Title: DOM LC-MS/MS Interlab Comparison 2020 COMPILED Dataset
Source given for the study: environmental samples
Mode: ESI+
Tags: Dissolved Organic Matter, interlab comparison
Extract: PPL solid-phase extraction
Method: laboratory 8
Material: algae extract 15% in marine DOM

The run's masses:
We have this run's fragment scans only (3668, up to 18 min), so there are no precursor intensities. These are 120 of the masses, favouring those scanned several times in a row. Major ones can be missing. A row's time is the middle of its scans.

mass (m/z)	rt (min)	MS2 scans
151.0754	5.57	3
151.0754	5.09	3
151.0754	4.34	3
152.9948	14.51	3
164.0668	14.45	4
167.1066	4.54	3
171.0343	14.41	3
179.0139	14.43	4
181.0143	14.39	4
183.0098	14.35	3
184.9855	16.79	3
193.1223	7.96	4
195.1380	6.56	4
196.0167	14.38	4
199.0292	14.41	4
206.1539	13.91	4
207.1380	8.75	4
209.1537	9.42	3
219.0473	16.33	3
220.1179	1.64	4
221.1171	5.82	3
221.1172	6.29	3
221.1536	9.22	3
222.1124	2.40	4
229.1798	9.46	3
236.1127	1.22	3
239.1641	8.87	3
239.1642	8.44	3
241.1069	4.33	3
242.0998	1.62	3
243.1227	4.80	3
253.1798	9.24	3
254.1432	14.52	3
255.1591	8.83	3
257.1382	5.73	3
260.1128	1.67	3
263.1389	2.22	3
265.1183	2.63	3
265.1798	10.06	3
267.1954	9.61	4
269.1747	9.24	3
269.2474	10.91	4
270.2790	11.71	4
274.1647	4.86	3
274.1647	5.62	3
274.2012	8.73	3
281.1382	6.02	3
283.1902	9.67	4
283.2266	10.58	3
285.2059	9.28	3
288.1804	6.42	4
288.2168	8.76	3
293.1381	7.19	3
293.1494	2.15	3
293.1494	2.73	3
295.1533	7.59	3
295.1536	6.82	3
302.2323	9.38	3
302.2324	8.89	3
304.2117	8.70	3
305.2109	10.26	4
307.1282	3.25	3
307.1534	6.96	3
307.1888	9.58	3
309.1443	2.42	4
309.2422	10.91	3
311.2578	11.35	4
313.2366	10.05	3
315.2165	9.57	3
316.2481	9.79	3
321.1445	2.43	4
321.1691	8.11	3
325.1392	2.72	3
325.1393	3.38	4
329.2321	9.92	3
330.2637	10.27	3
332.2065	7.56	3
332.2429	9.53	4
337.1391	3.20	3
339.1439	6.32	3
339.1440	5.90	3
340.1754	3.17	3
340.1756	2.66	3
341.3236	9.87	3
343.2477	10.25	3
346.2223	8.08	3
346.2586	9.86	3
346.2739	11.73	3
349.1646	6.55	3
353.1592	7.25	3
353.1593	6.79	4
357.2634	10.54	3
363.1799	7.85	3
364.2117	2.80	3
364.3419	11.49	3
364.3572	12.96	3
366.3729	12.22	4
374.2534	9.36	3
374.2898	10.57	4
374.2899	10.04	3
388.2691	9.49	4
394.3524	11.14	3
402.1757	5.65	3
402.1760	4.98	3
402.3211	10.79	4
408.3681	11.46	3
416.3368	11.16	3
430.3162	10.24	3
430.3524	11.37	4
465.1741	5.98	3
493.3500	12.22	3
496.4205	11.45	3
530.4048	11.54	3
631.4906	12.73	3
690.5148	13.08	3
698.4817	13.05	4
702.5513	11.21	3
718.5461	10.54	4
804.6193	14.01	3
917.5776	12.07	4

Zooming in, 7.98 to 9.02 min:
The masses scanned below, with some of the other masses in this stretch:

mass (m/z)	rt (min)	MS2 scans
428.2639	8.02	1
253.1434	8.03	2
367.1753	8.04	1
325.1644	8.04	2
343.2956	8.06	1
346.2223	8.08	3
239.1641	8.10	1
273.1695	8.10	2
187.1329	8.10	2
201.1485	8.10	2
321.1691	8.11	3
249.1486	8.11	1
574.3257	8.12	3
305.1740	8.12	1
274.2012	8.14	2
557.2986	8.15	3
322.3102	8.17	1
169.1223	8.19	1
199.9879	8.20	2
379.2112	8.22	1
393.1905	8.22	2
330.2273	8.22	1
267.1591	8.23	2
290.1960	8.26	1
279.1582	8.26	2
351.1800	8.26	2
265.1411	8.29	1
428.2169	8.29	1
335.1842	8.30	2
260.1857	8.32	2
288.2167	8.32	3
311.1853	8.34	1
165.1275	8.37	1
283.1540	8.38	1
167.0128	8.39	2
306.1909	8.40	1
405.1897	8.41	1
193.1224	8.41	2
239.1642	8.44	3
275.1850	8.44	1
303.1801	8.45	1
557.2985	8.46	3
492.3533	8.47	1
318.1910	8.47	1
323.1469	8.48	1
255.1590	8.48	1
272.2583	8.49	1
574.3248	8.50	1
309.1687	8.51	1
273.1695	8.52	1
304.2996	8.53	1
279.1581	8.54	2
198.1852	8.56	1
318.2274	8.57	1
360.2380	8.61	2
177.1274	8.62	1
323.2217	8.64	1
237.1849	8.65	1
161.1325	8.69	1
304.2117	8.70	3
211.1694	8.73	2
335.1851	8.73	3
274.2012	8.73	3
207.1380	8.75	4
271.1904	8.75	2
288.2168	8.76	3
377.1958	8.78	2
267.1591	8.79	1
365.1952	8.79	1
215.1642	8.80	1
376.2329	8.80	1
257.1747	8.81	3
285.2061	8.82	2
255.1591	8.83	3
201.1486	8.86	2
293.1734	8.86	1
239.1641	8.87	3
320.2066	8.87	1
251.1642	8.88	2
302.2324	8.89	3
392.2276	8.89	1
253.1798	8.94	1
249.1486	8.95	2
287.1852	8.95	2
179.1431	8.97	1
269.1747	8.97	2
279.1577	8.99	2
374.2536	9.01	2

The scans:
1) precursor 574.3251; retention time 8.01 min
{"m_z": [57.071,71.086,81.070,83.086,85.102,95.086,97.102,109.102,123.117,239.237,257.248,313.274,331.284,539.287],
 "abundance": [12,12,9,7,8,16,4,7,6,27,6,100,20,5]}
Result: Tentatively the lipid SQMG 16:0 (C25H48O11S, [M+NH4]+).

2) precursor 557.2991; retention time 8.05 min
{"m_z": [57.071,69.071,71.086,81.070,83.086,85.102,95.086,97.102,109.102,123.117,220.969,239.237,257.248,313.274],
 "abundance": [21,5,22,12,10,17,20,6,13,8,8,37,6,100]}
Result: Probably SQMG 16:0, C25H48O11S, as [M+H]+.

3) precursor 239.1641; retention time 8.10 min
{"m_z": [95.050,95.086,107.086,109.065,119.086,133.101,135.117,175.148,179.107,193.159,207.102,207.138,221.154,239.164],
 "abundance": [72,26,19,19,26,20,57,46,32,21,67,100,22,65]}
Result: Precursor loses H2O to 221.154, CH4O to 207.138, CH2O2 to 193.159, CH2O2 + H2O to 175.148. Likely formula C14H22O3 ([M+H]+, ion C14H23O3+).

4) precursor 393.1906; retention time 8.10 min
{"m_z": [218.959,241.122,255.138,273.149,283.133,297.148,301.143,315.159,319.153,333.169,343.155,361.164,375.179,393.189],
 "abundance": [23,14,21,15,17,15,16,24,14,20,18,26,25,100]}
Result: Precursor loses CH4O to 361.164. Likely formula C21H28O7 ([M+H]+, ion C21H29O7+).

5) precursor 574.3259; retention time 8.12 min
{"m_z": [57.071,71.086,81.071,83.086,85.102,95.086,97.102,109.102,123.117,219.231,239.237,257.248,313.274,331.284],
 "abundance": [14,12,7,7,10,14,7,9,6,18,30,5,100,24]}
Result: Tentatively the lipid SQMG 16:0 (C25H48O11S, [M+NH4]+).

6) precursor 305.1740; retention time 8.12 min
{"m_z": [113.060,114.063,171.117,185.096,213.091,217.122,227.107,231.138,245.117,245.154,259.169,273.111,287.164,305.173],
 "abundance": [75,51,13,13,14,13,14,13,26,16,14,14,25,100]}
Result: Precursor loses H2O to 287.164, CH2O2 to 259.169, C2H4O2 to 245.154. Low-mass fragments fit 171.117 C13H15+, 113.060 C6H9O2+. No confident formula. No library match.

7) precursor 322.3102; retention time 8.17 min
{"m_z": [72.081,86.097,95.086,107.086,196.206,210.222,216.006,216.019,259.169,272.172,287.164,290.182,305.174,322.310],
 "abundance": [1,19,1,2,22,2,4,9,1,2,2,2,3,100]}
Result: Best ion formula, uncertain: C21H40NO+. This scan alone may not settle the call.

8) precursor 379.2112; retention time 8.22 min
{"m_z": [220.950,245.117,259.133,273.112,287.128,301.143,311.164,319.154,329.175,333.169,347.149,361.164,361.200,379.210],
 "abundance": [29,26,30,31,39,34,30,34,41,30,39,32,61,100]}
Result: Precursor loses C2H6O to 333.169. No confident formula. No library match.

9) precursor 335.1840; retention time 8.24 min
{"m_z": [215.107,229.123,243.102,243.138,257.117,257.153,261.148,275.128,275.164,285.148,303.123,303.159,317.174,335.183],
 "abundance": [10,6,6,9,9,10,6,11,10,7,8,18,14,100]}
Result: Precursor loses H2O to 317.174, CH4O to 303.159, C2H4O2 to 275.164. No confident formula. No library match.

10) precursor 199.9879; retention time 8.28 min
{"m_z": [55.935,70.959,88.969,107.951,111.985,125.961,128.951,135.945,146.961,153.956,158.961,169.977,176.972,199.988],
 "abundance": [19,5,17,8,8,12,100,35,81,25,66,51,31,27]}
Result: Likely inorganic or metal-containing ion.

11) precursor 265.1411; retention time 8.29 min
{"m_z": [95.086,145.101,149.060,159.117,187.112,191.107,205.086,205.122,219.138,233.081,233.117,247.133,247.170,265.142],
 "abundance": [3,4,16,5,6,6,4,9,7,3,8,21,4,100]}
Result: Low-mass fragments fit 95.086 C7H11+. No confident formula. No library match.

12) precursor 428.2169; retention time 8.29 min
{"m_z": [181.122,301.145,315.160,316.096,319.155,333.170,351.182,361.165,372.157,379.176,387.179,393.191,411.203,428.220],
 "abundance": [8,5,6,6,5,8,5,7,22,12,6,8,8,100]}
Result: Likely metal adduct ion.

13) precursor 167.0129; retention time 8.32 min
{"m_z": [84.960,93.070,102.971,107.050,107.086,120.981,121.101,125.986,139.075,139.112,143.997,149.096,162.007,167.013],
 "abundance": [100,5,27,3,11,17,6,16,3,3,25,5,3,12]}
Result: Likely inorganic or metal-containing ion.

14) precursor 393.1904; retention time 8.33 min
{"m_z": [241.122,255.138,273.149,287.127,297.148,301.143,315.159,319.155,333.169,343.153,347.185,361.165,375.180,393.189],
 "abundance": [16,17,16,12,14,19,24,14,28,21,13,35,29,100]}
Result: Precursor loses H2O to 375.180, CH4O to 361.165, CH2O2 to 347.185, C2H4O2 to 333.169. No confident formula. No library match.

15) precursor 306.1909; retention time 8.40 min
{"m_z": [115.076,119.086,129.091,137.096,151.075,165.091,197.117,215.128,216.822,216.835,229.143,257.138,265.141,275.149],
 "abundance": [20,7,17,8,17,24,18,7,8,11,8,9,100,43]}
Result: Precursor loses CH5N to 275.149. Likely formula C14H24O6 ([M+NH4]+, ion C14H28NO6+). This scan alone may not settle the call.

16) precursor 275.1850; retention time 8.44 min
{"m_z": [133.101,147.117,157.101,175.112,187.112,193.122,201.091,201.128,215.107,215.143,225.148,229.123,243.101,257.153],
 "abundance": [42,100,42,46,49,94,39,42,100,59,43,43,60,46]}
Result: Likely formula C14H26O5 ([M+H]+, ion C14H27O5+).

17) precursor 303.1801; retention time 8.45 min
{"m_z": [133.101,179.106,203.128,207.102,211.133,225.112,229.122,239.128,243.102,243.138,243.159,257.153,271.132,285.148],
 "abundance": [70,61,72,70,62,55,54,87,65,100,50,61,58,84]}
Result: Precursor loses C2H4O2 to 243.159. Best ion formula, uncertain: C15H27O6+.

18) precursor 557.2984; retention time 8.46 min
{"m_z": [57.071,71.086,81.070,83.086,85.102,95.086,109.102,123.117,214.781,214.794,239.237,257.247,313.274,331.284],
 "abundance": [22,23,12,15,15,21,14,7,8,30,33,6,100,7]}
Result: Probably SQMG 16:0, C25H48O11S, as [M+H]+.

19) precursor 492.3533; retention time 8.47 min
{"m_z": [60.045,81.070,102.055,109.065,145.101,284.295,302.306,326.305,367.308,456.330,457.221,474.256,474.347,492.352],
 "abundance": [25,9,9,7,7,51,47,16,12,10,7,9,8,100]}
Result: Likely formula C25H49NO8 ([M+H]+, ion C25H50NO8+). This scan alone may not settle the call.

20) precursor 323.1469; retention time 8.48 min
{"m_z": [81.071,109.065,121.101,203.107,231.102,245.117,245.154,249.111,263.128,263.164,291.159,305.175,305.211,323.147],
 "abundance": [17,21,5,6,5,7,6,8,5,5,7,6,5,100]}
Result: Likely formula C15H24O6 ([M+Na]+, ion C15H24NaO6+).

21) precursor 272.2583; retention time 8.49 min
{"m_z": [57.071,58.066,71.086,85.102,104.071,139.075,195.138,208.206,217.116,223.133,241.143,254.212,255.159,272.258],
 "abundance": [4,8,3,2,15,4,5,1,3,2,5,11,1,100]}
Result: Likely formula C16H33NO2 ([M+H]+, ion C16H34NO2+).
Chance of each structure for C16H33NO2 [M+H]+:
  2-(Dodecyldimethylammonio)acetate, CCCCCCCCCCCC[N+](C)(C)CC(=O)[O-] 0.42
  other 0.58

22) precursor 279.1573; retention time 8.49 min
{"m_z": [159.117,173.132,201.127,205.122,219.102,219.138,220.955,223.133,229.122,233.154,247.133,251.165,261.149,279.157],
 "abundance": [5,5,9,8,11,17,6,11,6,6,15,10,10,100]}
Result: Precursor loses CH4O to 247.133, C2H4O2 to 219.138. Best ion formula, uncertain: C14H24NaO4+. This ion alone may not settle the call.

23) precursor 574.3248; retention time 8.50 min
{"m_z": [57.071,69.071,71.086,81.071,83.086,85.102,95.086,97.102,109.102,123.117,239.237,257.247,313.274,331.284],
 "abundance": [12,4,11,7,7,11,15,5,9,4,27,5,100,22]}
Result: Tentatively the lipid SQMG 16:0 (C25H48O11S, [M+NH4]+).

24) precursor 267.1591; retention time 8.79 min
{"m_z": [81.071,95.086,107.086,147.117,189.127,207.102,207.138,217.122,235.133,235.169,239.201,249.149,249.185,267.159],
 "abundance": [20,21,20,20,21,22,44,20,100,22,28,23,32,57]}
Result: Composition C15H23O4+; not identified further.

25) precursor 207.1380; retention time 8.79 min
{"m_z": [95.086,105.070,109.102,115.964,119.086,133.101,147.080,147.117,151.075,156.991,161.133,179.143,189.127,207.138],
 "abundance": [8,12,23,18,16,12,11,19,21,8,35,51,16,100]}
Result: Composition C13H19O2+; not identified further.

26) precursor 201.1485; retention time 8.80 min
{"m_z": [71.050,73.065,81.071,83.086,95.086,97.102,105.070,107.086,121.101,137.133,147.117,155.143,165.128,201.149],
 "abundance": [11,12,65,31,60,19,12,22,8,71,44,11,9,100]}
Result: Level 3: related to the [M+H-H2O]+ ion of Brassylic acid, O=C(O)CCCCCCCCCCCC(=O)O, with -C2H2 (-26.0157 Da). Ion formula C11H21O3+. The scaffold is a hypothesis.

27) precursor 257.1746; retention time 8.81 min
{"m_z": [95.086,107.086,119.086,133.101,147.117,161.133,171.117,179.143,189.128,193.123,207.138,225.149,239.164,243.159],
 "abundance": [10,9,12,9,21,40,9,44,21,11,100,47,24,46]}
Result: Composition C14H25O4+; not identified further.

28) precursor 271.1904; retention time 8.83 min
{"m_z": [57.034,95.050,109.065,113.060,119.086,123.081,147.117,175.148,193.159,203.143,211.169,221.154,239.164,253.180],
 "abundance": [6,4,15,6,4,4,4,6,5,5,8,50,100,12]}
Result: Likely formula C15H26O4 ([M+H]+, ion C15H27O4+).

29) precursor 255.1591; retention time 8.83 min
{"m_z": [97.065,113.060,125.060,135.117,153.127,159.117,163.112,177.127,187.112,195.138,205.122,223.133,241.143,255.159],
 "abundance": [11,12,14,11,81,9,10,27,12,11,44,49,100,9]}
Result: Composition C14H23O4+; not identified further.

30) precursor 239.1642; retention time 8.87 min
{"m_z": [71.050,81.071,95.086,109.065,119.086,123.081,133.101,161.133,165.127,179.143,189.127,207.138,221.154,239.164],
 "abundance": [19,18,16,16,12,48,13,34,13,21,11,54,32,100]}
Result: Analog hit: Methyl jasmonate | CCC=CCC1C(=O)CCC1CC(=O)OC | [M+H]+ | delta +14.0157 | +CH2. Likely C14H22O3, observed as [M+H]+. Probably one more CH2 (methylated form or homolog); the site is not known. The link is tentative.

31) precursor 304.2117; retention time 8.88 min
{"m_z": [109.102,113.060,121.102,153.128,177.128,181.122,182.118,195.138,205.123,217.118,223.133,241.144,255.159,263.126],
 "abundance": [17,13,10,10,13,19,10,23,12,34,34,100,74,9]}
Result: Likely formula C15H26O5 ([M+NH4]+, ion C15H30NO5+).

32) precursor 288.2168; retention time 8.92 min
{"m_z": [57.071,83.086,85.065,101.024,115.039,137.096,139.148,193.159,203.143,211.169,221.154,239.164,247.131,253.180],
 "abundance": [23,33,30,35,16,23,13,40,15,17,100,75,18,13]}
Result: Elutes with scan 28, and the two masses fit one molecule, C15H26O4, as [M+H]+ there and [M+NH4]+ here. The ion is then C15H30NO4+.

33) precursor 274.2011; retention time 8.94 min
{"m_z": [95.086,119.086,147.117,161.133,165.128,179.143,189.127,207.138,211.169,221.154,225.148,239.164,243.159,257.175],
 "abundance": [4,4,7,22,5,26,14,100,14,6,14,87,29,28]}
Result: Composition C14H28NO4+; not identified further.

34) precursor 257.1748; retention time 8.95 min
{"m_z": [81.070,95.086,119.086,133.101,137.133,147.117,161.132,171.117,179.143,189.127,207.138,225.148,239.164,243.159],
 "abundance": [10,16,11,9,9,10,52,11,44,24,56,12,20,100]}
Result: Composition C14H25O4+; not identified further.

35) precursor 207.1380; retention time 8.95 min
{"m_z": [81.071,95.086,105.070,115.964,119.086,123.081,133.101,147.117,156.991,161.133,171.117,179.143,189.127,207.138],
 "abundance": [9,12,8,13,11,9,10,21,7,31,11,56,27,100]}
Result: Composition C13H19O2+; not identified further.

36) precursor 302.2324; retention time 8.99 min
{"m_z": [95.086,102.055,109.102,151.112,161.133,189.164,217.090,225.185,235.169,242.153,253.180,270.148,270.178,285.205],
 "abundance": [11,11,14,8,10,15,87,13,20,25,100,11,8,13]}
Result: Likely formula C16H28O4 ([M+NH4]+, ion C16H32NO4+).

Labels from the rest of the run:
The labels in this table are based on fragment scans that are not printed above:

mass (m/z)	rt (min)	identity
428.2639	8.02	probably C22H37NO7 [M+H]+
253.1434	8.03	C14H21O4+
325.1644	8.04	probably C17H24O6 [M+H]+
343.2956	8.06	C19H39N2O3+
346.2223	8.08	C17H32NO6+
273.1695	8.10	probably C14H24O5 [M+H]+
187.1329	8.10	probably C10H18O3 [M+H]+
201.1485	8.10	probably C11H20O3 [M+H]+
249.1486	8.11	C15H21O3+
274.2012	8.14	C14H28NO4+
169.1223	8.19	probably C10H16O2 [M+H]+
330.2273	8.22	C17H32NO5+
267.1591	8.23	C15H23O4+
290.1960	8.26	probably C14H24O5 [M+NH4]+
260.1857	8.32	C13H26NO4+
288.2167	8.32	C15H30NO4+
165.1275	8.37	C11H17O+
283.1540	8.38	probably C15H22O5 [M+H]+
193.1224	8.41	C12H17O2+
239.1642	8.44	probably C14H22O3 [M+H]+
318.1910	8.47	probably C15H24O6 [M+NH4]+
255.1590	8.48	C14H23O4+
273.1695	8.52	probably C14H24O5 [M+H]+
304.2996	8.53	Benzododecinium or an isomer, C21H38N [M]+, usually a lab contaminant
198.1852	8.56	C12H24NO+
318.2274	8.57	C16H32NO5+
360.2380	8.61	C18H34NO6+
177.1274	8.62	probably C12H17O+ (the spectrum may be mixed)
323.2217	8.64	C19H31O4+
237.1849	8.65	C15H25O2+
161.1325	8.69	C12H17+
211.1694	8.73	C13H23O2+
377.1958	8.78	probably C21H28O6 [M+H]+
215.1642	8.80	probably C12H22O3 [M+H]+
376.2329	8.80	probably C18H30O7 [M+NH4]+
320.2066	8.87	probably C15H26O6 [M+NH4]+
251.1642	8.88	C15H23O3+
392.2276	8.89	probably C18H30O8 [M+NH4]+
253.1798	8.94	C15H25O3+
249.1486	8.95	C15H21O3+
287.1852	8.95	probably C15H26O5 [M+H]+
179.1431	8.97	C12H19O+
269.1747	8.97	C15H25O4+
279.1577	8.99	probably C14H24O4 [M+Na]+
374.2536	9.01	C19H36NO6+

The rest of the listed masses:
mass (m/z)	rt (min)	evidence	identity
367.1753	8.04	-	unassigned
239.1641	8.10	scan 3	probably C14H22O3 [M+H]+
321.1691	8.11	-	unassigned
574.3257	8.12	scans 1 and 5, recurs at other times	tentatively SQMG 16:0, C25H48O11S [M+NH4]+ (perhaps background, or a peak's tail)
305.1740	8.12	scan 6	unassigned
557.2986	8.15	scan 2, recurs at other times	likely SQMG 16:0, C25H48O11S [M+H]+ (perhaps background, or a peak's tail)
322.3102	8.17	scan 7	tentatively C21H40NO+
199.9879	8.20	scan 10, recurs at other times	probably an inorganic or metal-containing ion (perhaps background, or a peak's tail)
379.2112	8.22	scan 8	unassigned
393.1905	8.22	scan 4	probably C21H28O7 [M+H]+
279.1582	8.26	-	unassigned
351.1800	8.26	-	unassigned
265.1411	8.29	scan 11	unassigned
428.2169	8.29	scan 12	probably a metal adduct ion
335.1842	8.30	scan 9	unassigned
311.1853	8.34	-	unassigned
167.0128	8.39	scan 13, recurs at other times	probably an inorganic or metal-containing ion (perhaps background, or a peak's tail)
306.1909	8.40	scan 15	probably C14H24O6 [M+NH4]+
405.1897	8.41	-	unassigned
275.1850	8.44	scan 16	probably C14H26O5 [M+H]+
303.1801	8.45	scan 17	tentatively C15H27O6+
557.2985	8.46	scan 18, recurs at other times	likely SQMG 16:0, C25H48O11S [M+H]+ (perhaps background, or a peak's tail)
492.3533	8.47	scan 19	probably C25H49NO8 [M+H]+
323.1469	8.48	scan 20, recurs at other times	probably C15H24O6 [M+Na]+ (perhaps background, or a peak's tail)
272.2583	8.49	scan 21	probably C16H33NO2 [M+H]+
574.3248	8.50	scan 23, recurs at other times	tentatively SQMG 16:0, C25H48O11S [M+NH4]+ (perhaps background, or a peak's tail)
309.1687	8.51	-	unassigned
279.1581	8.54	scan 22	tentatively C14H24NaO4+
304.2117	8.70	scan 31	probably C15H26O5 [M+NH4]+
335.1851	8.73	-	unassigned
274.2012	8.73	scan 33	C14H28NO4+
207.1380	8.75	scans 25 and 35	C13H19O2+
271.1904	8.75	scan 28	probably C15H26O4 [M+H]+
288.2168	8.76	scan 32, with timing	probably [M+NH4]+ of the molecule that gives 271.1904 (C15H26O4)
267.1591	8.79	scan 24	C15H23O4+
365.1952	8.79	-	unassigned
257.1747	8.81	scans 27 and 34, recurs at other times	C14H25O4+ (perhaps background, or a peak's tail)
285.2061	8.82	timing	probably [M+H]+ of the molecule that gives 302.2324 (C16H28O4)
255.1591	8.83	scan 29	C14H23O4+
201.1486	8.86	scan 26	C11H21O3+
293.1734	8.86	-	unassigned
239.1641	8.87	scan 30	probably C14H22O3 [M+H]+
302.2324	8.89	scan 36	probably C16H28O4 [M+NH4]+

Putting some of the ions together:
- At 8.75 min, 2 masses probably come from one molecule, C15H26O4: 271.1904 [M+H]+ and 288.2168 [M+NH4]+.
- At 8.89 min, 2 masses probably come from one molecule, C16H28O4: 302.2324 [M+NH4]+ and 285.2061 [M+H]+.